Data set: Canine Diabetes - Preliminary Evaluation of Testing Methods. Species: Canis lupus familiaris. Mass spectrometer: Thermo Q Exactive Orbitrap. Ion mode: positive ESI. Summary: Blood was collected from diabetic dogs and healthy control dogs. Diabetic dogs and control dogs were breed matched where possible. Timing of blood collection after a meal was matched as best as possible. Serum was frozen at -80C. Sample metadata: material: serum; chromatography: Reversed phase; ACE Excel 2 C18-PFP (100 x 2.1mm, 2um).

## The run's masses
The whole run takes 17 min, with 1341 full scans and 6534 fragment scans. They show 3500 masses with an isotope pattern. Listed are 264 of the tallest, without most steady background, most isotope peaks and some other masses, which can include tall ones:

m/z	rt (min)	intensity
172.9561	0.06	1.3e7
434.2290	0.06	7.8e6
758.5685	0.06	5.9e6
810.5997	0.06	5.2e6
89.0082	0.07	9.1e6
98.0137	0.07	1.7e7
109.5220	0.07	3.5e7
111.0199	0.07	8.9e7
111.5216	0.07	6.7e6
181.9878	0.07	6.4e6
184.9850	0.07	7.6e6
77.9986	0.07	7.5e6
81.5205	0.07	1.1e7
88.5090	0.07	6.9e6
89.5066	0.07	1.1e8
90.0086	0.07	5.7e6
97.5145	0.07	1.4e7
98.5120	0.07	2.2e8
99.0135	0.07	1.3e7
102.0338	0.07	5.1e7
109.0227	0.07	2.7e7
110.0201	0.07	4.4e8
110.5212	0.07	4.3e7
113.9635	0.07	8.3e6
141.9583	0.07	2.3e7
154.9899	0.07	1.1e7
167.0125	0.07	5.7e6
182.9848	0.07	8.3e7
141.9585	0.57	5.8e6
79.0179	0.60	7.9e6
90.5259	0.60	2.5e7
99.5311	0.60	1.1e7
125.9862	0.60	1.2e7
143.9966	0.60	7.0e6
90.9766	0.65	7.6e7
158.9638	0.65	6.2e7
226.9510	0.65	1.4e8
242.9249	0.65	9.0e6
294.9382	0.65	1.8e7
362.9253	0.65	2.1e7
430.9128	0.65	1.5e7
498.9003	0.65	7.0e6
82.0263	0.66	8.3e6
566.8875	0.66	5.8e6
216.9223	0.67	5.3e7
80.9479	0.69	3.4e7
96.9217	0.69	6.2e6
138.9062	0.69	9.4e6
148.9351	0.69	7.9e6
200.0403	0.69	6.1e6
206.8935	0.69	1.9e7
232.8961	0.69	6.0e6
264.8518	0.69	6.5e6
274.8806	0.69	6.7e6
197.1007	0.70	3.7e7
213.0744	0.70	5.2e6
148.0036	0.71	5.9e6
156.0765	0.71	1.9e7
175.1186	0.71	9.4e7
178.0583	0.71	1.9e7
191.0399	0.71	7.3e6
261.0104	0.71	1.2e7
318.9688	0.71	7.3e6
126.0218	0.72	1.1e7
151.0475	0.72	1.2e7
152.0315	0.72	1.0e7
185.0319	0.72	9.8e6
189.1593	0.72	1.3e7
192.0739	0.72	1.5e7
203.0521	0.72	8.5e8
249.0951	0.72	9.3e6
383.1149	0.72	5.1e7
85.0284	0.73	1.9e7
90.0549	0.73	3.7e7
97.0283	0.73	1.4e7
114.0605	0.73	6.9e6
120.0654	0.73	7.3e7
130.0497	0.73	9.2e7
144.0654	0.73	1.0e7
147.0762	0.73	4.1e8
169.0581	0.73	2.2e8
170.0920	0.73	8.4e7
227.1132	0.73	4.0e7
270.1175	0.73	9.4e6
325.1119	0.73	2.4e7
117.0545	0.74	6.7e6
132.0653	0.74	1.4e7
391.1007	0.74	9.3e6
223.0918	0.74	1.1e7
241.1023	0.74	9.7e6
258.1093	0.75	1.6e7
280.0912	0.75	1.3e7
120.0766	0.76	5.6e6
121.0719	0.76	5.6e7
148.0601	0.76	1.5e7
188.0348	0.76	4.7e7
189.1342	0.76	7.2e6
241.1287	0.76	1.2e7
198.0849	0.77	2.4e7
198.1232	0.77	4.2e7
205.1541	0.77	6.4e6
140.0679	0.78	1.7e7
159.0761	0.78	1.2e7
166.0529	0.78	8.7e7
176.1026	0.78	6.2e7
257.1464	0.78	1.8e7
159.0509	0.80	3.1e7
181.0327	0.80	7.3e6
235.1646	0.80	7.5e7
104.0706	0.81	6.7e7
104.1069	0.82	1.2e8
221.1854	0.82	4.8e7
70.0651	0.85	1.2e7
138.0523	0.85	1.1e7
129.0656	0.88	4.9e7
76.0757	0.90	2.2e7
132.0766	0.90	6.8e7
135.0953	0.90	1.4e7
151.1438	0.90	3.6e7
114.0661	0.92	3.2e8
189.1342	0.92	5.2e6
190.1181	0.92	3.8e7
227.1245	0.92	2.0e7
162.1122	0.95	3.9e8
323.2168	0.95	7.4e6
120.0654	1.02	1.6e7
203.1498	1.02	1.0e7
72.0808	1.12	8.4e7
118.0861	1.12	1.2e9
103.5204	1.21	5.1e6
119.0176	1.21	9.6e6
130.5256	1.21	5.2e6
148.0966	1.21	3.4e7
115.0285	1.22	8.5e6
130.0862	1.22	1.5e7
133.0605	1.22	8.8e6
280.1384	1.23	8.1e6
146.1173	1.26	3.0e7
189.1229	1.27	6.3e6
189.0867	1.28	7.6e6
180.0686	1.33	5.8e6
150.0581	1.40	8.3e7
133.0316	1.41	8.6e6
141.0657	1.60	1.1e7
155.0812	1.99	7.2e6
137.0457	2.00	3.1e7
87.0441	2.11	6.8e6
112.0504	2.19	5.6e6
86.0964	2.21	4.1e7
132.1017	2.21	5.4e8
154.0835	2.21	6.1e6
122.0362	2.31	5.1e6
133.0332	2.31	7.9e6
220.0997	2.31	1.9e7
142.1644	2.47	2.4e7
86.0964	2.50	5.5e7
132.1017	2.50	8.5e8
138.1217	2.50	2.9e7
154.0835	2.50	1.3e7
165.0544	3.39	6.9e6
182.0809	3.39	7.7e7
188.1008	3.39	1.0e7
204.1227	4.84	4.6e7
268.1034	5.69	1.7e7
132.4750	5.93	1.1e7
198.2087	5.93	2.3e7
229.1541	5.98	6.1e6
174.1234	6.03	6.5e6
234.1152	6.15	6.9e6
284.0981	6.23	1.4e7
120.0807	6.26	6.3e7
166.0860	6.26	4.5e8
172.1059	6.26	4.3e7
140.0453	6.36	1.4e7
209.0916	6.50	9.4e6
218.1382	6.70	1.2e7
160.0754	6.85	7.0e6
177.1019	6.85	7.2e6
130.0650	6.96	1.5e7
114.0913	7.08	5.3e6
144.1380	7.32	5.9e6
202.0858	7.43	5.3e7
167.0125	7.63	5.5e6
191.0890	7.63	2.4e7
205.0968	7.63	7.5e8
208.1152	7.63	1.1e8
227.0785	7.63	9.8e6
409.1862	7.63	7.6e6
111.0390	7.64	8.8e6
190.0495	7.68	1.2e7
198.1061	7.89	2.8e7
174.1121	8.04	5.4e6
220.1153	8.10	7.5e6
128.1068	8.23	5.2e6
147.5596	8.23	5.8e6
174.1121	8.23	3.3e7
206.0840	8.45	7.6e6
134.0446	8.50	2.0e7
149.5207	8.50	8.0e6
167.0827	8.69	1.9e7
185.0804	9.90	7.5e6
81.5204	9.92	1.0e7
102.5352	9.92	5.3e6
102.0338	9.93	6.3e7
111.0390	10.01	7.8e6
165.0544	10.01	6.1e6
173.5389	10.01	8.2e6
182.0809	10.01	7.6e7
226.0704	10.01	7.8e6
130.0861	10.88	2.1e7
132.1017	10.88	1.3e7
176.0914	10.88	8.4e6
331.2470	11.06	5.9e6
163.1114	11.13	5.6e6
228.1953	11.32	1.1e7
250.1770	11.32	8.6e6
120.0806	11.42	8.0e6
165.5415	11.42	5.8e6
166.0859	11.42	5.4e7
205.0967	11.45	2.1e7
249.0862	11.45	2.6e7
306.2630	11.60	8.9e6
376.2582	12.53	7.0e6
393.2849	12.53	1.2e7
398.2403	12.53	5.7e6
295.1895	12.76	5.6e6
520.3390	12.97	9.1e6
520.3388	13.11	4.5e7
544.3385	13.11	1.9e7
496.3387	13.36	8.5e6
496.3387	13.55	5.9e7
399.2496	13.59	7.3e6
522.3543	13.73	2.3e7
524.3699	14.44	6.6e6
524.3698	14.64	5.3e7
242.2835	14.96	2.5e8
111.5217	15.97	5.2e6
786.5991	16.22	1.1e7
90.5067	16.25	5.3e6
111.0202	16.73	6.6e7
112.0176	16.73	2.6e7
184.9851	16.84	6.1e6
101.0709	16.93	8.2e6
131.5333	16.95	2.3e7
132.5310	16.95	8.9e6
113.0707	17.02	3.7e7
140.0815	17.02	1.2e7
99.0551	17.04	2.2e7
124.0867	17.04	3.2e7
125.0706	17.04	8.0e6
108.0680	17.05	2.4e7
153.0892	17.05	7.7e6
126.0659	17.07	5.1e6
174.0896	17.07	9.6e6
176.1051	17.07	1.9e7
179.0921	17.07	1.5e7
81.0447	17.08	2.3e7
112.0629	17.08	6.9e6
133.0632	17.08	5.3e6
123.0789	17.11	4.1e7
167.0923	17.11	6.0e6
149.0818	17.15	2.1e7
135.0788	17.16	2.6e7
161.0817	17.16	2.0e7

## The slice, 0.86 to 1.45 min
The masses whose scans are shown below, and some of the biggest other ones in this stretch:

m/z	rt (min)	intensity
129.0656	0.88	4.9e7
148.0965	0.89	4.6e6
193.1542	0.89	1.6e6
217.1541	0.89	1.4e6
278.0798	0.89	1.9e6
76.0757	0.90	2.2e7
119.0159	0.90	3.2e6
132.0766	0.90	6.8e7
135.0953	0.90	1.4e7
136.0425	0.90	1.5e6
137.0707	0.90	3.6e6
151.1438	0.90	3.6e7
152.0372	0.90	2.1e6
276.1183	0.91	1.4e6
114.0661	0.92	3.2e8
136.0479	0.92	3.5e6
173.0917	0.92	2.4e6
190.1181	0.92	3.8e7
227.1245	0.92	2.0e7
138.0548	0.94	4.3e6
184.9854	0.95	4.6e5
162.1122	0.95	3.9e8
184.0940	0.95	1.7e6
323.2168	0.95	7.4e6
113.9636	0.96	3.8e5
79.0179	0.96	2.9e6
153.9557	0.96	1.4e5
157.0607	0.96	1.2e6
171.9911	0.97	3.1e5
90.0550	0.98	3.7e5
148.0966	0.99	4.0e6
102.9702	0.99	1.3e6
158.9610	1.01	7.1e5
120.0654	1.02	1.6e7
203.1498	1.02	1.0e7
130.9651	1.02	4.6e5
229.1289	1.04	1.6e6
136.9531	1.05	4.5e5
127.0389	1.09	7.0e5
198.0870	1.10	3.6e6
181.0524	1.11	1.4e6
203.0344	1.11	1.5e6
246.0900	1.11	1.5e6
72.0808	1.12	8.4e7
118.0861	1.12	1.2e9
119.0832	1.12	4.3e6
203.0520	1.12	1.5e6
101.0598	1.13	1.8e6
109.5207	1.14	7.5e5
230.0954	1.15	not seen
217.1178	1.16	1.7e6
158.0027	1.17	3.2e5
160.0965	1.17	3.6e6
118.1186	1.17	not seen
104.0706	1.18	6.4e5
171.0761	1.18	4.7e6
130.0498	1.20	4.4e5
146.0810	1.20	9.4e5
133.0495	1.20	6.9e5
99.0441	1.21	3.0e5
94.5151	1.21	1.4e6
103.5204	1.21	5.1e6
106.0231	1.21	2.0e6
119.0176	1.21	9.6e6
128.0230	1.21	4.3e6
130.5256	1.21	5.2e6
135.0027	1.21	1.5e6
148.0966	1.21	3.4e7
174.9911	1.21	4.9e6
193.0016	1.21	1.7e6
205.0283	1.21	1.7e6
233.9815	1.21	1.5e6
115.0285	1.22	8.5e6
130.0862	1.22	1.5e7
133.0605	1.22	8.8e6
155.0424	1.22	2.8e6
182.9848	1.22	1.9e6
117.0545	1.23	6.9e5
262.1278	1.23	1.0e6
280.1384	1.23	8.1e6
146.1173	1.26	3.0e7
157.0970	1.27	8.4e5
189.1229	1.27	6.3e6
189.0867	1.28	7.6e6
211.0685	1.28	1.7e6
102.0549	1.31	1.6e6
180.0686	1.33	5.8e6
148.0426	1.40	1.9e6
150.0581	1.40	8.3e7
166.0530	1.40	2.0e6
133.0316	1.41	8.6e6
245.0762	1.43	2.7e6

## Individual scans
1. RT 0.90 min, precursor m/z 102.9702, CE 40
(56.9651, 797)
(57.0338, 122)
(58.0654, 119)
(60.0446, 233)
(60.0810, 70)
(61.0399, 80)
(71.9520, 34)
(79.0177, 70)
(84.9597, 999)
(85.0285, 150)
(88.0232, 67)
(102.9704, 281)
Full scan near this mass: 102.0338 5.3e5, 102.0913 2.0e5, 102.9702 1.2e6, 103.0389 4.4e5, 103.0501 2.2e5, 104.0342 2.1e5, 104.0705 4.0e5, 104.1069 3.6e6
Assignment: Likely inorganic or metal-containing ion. This scan alone may not settle the call.

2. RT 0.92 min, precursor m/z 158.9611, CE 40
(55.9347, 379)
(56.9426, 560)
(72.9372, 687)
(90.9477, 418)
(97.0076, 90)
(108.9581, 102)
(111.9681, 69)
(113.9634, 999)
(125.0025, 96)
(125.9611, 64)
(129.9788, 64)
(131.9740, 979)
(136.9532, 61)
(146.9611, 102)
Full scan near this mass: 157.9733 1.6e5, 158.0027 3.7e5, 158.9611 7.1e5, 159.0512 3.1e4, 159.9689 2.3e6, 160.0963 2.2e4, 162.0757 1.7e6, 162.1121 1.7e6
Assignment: Likely inorganic or metal-containing ion.

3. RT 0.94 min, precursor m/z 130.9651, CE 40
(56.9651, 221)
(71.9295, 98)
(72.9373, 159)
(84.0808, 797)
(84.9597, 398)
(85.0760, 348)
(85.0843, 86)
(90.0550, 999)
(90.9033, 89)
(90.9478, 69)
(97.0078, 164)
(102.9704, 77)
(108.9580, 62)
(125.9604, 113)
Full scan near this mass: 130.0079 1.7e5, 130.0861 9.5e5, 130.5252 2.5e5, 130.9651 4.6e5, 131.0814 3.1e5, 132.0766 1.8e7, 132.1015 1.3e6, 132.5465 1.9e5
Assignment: Mass differences fit CH2O2 to 84.9597. The spectrum may be mixed.

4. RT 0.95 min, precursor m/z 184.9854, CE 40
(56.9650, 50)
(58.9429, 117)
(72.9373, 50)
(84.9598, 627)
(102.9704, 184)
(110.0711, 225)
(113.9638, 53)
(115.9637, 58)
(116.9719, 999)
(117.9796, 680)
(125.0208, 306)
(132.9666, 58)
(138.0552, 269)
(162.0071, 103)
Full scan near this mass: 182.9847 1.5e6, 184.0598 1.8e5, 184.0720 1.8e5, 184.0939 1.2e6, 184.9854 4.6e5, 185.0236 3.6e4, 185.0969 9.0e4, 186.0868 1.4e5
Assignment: Likely inorganic or metal-containing ion.

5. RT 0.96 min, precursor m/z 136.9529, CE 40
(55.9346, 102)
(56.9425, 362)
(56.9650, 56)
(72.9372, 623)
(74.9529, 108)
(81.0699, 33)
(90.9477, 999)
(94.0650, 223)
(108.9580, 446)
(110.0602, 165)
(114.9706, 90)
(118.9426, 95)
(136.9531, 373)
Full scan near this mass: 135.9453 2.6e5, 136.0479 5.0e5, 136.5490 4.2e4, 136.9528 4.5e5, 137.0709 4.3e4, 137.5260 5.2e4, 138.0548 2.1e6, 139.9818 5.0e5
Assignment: Likely inorganic or metal-containing ion.

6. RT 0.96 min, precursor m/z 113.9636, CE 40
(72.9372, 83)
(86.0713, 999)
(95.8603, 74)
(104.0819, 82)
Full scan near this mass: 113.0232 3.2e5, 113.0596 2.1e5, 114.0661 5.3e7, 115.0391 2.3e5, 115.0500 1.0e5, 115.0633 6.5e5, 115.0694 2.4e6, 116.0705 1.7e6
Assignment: Probably not a sample metabolite as such: iron adduct ion, FeC2H4NO+. This scan alone may not settle the call. The spectrum may be mixed.

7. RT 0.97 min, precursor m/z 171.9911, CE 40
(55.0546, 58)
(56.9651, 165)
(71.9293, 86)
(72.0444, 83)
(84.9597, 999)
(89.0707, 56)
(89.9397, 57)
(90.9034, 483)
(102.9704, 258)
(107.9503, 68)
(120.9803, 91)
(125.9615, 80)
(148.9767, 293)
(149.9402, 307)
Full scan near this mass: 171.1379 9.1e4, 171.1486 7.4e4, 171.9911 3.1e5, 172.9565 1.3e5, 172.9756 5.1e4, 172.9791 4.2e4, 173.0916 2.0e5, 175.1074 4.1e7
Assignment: Likely inorganic or metal-containing ion.

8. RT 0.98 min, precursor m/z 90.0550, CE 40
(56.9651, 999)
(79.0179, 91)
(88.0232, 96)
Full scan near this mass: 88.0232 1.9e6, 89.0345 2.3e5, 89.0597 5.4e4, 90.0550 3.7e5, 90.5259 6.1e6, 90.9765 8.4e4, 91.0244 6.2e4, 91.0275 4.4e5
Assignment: Tentative composition C3H8NO2+. Some main peaks are unassigned, so the spectrum may be mixed. The spectrum may be mixed.

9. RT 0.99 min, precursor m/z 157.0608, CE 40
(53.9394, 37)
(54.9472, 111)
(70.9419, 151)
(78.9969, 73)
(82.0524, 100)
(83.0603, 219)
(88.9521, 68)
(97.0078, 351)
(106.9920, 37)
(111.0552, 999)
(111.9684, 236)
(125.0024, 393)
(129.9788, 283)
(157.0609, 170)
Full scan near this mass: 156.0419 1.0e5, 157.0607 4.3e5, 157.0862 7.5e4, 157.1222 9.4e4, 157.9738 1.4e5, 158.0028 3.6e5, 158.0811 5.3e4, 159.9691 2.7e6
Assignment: Tentative composition C6H9N2O3+. The call may need more than this one scan. Some main peaks are unassigned, so the spectrum may be mixed.

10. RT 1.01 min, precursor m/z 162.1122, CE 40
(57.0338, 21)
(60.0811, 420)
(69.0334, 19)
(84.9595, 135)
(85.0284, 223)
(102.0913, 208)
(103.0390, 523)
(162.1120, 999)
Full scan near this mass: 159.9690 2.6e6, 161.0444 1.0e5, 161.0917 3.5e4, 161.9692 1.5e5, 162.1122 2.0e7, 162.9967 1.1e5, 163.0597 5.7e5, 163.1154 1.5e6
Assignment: Composition C7H16NO3+; not identified further.
Peaks:
60.0811: C3H10N+ loss of C4H6O3
85.0284: C4H5O2+
102.0913: C5H12NO+ loss of C2H4O2
103.0390: C4H7O3+ loss of C3H9N
162.1120: C7H16NO3+ precursor

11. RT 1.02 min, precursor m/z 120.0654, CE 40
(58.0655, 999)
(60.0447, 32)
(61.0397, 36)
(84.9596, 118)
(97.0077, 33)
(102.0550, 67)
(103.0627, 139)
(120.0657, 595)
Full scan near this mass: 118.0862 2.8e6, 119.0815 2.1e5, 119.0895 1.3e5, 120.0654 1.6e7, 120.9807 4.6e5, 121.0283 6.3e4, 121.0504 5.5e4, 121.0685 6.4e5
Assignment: Composition C4H10NO3+; not identified further.
Peaks:
58.0655: C3H8N+ loss of CH2O3
102.0550: C4H8NO2+ loss of H2O
120.0657: C4H10NO3+ precursor
Structure candidates for C4H9NO3 [M+H]+, most likely first:
0.07 2-hydroxy-N,N-dimethyl-2-oxoethanamine oxide, C[N+](C)([O-])CC(=O)O (in silico)
0.04 2-[hydroxy(methyl)amino]propanoic acid, CC(C(=O)O)N(C)O (in silico)
0.89 none of these

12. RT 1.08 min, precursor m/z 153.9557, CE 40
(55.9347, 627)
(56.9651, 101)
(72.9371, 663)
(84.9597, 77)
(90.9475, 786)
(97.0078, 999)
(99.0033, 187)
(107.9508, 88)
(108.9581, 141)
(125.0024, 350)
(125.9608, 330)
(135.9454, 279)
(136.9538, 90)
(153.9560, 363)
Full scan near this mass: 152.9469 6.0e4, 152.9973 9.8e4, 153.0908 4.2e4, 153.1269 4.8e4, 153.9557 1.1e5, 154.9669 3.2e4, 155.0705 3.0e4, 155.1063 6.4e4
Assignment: Likely inorganic or metal-containing ion.

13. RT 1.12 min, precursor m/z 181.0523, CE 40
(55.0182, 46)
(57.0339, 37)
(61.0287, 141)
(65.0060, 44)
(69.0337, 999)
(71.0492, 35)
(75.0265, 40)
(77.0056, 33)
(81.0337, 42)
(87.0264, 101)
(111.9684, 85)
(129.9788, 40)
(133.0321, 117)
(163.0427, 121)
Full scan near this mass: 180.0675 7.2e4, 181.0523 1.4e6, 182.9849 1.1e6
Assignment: Likely formula C6H12O4S ([M+H]+, ion C6H13O4S+).
Peaks:
55.0182: C3H3O+
61.0287: C2H5O2+ loss of C4H8O2S
65.0060: CH5OS+ loss of C5H8O3
69.0337: C4H5O+
81.0337: C5H5O+
87.0264: C4H7S+ loss of C2H6O4
133.0321: C5H9O2S+ loss of CH4O2
163.0427: C6H11O3S+ loss of H2O
Structure candidates for C6H12O4S [M+H]+, most likely first:
0.07 C[S+]([O-])C=CC(O)C(O)CO (in silico)
0.04 5-(hydroxymethyl)-3-methylsulfanyloxolane-2,4-diol, CSC1C(O)OC(CO)C1O
0.03 2-(hydroxymethyl)-4-methylsulfanyloxolane-3,4-diol, CSC1(O)COC(CO)C1O
0.86 none of these

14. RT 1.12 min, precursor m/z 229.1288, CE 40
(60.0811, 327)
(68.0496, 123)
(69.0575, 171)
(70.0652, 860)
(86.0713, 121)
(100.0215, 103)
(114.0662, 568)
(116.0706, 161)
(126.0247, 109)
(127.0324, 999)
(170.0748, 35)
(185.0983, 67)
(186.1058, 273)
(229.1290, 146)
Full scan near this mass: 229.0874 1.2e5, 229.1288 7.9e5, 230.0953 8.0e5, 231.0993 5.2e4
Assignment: Tentatively CC1NC(=NCCCC(N)C(=O)O)N=C1O (C9H16N4O3, [M+H]+).
Peaks:
60.0811: C3H10N+ loss of C6H7N3O3
68.0496: C4H6N+ loss of C5H11N3O3
70.0652: C4H8N+ loss of C5H9N3O3
86.0713: C3H8N3+ loss of C6H9NO3
114.0662: C4H8N3O+ loss of C5H9NO2
229.1290: C9H17N4O3+ precursor
Structure candidates for C9H16N4O3 [M+H]+, most likely first:
0.65 CC1NC(=NCCCC(N)C(=O)O)N=C1O
0.04 CC1N=C(NC(CCCN)C(=O)O)NC1=O
0.04 CC1C(=O)NC(=N)N1CCCC(N)C(=O)O
0.27 none of these

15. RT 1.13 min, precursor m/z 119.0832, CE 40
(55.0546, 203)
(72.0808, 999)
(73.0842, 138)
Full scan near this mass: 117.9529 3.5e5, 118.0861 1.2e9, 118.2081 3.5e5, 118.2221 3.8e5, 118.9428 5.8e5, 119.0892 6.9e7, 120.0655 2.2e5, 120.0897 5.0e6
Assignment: Unassigned. The spectrum may be mixed.

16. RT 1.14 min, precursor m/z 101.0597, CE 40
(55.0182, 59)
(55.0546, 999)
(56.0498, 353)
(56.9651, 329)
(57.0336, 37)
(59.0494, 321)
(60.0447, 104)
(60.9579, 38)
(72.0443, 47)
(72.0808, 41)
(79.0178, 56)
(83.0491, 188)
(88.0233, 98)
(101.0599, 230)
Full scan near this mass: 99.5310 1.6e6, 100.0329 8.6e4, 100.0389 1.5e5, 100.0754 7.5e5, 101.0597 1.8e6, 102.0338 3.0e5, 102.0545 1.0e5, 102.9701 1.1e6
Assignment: Likely formula C5H8O2 ([M+H]+, ion C5H9O2+).
Peaks:
55.0182: C3H3O+ loss of C2H6O
55.0546: C4H7+ loss of CH2O2
59.0494: C3H7O+ loss of C2H2O
83.0491: C5H7O+ loss of H2O
101.0599: C5H9O2+ precursor
Structure candidates for C5H8O2 [M+H]+, most likely first:
0.47 5-valerolactone, O=C1CCCCO1
0.05 4-pentenoic acid, C=CCCC(=O)O
0.05 Gamma-Valerolactone, CC1CCC(=O)O1
0.03 Glutaraldehyde, O=CCCCC=O
0.40 none of these

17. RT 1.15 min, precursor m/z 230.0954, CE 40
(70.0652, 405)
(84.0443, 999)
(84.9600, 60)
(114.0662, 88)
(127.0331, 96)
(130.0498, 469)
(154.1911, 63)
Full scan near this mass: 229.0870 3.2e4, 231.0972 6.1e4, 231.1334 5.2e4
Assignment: Tentative composition C9H16N3O2S+.
Peaks:
70.0652: C4H8N+ loss of C5H8N2O2S
84.0443: C4H6NO+ loss of C5H10N2OS
114.0662: C4H8N3O+ loss of C5H8OS
127.0331: C5H7N2S+ loss of C4H9NO2

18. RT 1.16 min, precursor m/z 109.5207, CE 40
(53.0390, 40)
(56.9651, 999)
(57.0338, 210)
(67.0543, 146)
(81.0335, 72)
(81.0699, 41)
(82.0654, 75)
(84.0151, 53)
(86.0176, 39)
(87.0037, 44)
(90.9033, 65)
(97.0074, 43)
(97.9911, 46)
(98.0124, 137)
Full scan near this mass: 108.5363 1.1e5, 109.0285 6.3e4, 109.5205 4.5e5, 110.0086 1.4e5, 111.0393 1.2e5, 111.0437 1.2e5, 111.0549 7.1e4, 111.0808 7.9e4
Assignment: Not annotated.

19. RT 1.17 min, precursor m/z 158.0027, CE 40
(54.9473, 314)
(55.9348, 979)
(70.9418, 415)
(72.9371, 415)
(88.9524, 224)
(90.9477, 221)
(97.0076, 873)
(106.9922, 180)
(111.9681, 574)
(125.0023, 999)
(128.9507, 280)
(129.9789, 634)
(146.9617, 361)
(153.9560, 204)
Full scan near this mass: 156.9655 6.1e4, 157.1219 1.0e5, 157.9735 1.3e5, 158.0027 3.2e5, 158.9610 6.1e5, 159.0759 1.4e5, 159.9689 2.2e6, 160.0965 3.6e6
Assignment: Likely inorganic or metal-containing ion.

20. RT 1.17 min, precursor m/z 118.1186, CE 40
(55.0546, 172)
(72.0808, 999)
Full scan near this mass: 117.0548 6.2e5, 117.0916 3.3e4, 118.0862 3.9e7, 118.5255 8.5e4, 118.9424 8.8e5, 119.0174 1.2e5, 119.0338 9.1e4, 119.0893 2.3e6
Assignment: Unassigned.

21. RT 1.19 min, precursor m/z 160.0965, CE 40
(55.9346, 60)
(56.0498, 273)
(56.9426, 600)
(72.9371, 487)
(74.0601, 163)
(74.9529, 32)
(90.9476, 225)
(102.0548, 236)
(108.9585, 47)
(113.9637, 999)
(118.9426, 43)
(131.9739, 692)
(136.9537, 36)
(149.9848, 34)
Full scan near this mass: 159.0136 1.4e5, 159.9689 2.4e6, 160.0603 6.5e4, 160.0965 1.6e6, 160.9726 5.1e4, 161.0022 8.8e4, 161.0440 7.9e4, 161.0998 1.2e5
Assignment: Composition C7H14NO3+; not identified further. This scan alone may not settle the call. Some main peaks are unassigned, so the spectrum may be mixed. The spectrum may be mixed.

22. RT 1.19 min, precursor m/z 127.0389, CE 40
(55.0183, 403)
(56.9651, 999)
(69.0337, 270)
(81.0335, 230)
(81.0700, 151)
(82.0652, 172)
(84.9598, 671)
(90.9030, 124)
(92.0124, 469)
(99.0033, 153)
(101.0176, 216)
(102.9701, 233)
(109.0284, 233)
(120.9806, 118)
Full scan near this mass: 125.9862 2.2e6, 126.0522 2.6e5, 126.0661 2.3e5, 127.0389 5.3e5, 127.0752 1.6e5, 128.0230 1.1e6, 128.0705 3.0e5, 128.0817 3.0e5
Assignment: Tentative composition C6H7O3+. This scan alone may not settle the call. Some main peaks are unassigned, so the spectrum may be mixed. The spectrum may be mixed.

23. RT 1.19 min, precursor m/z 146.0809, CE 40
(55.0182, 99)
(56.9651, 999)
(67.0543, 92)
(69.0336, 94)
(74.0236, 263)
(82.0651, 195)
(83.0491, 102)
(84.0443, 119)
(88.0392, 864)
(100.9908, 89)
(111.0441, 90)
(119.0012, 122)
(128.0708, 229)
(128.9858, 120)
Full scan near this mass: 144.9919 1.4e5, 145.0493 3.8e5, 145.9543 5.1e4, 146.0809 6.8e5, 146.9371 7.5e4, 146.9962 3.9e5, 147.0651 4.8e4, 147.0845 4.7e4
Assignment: Composition C6H12NO3+; not identified further.
Peaks:
55.0182: C3H3O+ loss of C3H9NO2
67.0543: C5H7+ loss of CH5NO3
69.0336: C4H5O+ loss of C2H7NO2
74.0236: C2H4NO2+ loss of C4H8O
82.0651: C5H8N+ loss of CH2O2 + H2O
83.0491: C5H7O+ loss of CH5NO2
84.0443: C4H6NO+ loss of C2H6O2
88.0392: C3H6NO2+ loss of C3H6O
111.0441: C6H7O2+ loss of H2O + NH3
128.0708: C6H10NO2+ loss of H2O

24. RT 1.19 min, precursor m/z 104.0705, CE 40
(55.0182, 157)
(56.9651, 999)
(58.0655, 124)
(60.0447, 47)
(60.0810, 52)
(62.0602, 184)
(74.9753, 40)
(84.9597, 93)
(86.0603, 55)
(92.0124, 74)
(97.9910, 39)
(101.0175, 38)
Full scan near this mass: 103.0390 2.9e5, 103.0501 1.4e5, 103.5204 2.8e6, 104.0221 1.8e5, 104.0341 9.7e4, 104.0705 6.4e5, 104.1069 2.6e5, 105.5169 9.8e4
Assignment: Likely formula C4H9NO2 ([M+H]+, ion C4H10NO2+). Some main peaks are unassigned, so the spectrum may be mixed. The spectrum may be mixed.

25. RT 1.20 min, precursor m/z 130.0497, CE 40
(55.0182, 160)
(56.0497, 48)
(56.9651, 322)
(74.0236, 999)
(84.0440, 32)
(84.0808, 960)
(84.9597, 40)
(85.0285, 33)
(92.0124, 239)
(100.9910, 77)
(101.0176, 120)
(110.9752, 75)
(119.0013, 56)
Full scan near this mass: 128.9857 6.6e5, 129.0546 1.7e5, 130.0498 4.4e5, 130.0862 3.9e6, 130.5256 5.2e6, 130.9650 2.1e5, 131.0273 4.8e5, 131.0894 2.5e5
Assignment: Tentative composition C5H8NO3+. This scan alone may not settle the call. The spectrum may be mixed.

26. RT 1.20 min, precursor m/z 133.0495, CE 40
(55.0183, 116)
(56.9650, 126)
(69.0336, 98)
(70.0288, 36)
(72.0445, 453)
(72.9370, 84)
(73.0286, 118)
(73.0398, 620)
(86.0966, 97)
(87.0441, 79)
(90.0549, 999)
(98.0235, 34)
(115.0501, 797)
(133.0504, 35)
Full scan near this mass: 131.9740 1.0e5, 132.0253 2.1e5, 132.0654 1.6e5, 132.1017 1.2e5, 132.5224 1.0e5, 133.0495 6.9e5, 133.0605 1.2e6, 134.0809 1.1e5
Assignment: Composition C5H9O4+; not identified further. This scan alone may not settle the call. Some main peaks are unassigned, so the spectrum may be mixed. The spectrum may be mixed.

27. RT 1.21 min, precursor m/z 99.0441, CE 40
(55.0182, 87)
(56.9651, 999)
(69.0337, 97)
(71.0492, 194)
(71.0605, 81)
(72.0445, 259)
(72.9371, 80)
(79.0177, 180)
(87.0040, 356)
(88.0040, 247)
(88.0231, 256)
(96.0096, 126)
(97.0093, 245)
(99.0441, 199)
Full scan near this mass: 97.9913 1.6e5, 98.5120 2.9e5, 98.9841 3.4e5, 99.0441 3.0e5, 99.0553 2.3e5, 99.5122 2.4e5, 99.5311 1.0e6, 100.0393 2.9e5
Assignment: Composition C5H7O2+; not identified further. May be an in-source fragment. The spectrum may be mixed.

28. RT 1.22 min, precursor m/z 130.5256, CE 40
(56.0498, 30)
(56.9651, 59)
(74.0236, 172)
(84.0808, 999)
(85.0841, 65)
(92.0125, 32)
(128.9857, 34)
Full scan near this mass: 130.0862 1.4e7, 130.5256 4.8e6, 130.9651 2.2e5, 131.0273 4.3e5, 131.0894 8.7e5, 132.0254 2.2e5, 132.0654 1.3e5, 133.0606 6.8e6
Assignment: No confident match or formula. The spectrum may be mixed.

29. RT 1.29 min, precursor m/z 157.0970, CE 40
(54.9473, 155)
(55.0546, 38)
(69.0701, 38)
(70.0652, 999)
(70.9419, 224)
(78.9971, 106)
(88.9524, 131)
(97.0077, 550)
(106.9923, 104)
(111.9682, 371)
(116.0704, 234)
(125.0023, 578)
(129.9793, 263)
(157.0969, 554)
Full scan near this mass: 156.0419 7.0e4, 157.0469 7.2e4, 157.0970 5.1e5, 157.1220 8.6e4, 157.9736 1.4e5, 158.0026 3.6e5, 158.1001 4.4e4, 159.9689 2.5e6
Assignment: Tentative composition C7H13N2O2+. Some main peaks are unassigned, so the spectrum may be mixed.

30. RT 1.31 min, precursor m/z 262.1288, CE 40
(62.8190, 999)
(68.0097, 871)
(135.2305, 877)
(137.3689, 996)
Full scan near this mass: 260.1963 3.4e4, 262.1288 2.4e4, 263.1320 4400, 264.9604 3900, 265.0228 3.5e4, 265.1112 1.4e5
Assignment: Composition C11H20NO6+; not identified further. Another ion of the same compound would help confirm this. Some main peaks are unassigned, so the spectrum may be mixed.

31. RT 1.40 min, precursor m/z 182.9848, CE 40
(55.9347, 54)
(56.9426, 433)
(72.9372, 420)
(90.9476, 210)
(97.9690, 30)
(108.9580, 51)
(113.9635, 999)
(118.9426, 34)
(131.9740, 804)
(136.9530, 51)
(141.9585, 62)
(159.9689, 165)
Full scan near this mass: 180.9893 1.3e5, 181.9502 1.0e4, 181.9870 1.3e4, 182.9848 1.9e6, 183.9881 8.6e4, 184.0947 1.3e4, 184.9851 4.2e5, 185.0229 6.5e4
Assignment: Likely inorganic or metal-containing ion.

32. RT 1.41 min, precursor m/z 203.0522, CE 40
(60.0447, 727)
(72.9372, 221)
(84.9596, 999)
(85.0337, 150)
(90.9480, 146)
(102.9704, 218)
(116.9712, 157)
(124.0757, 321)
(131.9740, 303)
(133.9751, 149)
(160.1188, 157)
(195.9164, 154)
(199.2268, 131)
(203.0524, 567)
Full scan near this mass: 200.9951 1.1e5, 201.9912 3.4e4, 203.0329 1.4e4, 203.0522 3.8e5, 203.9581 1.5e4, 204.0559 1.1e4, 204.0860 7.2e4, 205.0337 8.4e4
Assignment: Unassigned.

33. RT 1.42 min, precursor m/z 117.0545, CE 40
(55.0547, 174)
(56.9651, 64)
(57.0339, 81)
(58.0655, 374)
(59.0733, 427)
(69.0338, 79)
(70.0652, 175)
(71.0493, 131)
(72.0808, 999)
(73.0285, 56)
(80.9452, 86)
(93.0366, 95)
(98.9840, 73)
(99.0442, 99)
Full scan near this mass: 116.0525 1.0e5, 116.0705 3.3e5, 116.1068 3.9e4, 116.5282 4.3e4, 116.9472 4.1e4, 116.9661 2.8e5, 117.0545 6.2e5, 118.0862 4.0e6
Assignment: Mass differences fit CH2O2 to 71.0493.

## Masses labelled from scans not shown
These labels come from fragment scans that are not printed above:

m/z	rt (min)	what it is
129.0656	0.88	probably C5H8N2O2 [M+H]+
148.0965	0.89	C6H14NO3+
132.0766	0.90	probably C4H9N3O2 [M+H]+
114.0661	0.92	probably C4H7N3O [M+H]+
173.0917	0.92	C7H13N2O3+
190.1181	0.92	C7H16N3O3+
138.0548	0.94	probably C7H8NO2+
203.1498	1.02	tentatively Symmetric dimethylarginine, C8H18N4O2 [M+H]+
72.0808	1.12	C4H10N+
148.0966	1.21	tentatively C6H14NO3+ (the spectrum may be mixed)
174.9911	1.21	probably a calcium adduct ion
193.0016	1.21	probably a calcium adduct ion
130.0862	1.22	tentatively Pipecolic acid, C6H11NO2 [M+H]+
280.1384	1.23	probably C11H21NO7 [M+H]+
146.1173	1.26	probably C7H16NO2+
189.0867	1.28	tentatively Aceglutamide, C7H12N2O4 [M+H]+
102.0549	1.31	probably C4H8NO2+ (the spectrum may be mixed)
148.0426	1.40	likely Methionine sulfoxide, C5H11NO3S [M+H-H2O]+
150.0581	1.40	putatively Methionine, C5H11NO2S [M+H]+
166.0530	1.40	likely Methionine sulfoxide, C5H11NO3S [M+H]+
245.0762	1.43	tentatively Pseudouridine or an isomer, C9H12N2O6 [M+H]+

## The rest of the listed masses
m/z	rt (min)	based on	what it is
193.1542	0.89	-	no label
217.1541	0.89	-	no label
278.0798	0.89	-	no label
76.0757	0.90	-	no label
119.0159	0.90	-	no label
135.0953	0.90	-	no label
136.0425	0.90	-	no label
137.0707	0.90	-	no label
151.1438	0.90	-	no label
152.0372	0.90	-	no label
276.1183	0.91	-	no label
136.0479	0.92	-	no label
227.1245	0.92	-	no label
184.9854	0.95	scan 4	probably an inorganic or metal-containing ion
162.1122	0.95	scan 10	C7H16NO3+, which with 184.0940 and 323.2168 fits [M+H]+ of C7H15NO3
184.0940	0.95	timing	probably [M+Na]+ of the molecule that gives 162.1122 (C7H15NO3)
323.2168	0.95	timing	probably [2M+H]+ of the molecule that gives 162.1122 (C7H15NO3)
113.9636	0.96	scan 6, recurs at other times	probably an iron adduct ion (perhaps background, or a peak's tail)
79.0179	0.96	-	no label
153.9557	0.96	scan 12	probably an inorganic or metal-containing ion
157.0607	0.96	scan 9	tentatively C6H9N2O3+ (the spectrum may be mixed)
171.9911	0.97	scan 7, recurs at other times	probably an inorganic or metal-containing ion (perhaps background, or a peak's tail)
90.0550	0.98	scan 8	tentatively C3H8NO2+ (the spectrum may be mixed)
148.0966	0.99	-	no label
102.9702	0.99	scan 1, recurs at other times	probably an inorganic or metal-containing ion (perhaps background, or a peak's tail)
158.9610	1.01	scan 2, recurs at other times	probably an inorganic or metal-containing ion (perhaps background, or a peak's tail)
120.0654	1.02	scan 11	C4H10NO3+
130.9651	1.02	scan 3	no label
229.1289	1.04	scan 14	tentatively CC1NC(=NCCCC(N)C(=O)O)N=C1O, C9H16N4O3 [M+H]+
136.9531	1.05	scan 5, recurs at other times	probably an inorganic or metal-containing ion (perhaps background, or a peak's tail)
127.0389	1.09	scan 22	tentatively C6H7O3+ (the spectrum may be mixed)
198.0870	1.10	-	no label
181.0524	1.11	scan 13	probably C6H12O4S [M+H]+
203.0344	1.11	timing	probably [M+Na]+ of the molecule that gives 181.0524 (C6H12O4S)
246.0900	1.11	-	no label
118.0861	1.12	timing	probably [M+NH4]+ of the molecule that gives 101.0598 (C5H8O2)
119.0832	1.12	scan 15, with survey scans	probably an isotope peak of 118.0861
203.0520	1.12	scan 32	no label
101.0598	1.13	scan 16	probably C5H8O2 [M+H]+
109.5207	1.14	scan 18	no label
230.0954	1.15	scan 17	tentatively C9H16N3O2S+ (not in the survey scan, so doubtful)
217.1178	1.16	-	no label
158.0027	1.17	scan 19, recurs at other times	probably an inorganic or metal-containing ion (perhaps background, or a peak's tail)
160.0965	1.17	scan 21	probably C7H14NO3+ (the spectrum may be mixed)
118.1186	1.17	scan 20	no label
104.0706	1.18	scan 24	probably C4H9NO2 [M+H]+ (the spectrum may be mixed)
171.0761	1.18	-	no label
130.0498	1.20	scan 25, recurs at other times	tentatively C5H8NO3+ (the spectrum may be mixed) (perhaps background, or a peak's tail)
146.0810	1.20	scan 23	C6H12NO3+
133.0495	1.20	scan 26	probably C5H9O4+ (the spectrum may be mixed)
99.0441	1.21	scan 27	probably C5H7O2+ (the spectrum may be mixed)
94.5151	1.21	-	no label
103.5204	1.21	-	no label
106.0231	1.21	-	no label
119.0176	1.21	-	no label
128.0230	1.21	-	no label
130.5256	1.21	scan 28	no label
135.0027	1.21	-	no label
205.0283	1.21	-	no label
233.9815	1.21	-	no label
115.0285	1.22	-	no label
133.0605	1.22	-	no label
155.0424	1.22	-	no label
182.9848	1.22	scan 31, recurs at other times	probably an inorganic or metal-containing ion (perhaps background, or a peak's tail)
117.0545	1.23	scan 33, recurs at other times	no label (perhaps background, or a peak's tail)
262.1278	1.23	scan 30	probably C11H20NO6+ (the spectrum may be mixed)
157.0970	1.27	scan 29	tentatively C7H13N2O2+ (the spectrum may be mixed)
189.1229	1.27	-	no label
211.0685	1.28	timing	probably [M+Na]+ of the molecule that gives 189.0867 (tentatively Aceglutamide)
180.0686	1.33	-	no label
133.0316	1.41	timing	probably [M+H-NH3]+ of the molecule that gives 150.0581 (putatively Methionine)

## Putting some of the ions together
- At 0.95 min, 3 masses probably come from one molecule, C7H15NO3: 162.1122 [M+H]+, 184.0940 [M+Na]+ and 323.2168 [2M+H]+.
- At 1.11 min, 2 masses probably come from one molecule, C6H12O4S: 181.0524 [M+H]+ and 203.0344 [M+Na]+.
- At 1.13 min, 2 masses probably come from one molecule, C5H8O2: 101.0598 [M+H]+ and 118.0861 [M+NH4]+.
- At 1.28 min, 2 masses probably come from one molecule, tentatively Aceglutamide (C7H12N2O4): 189.0867 [M+H]+ and 211.0685 [M+Na]+.
- At 1.40 min, 2 masses probably come from one molecule, putatively Methionine (C5H11NO2S): 150.0581 [M+H]+ and 133.0316 [M+H-NH3]+.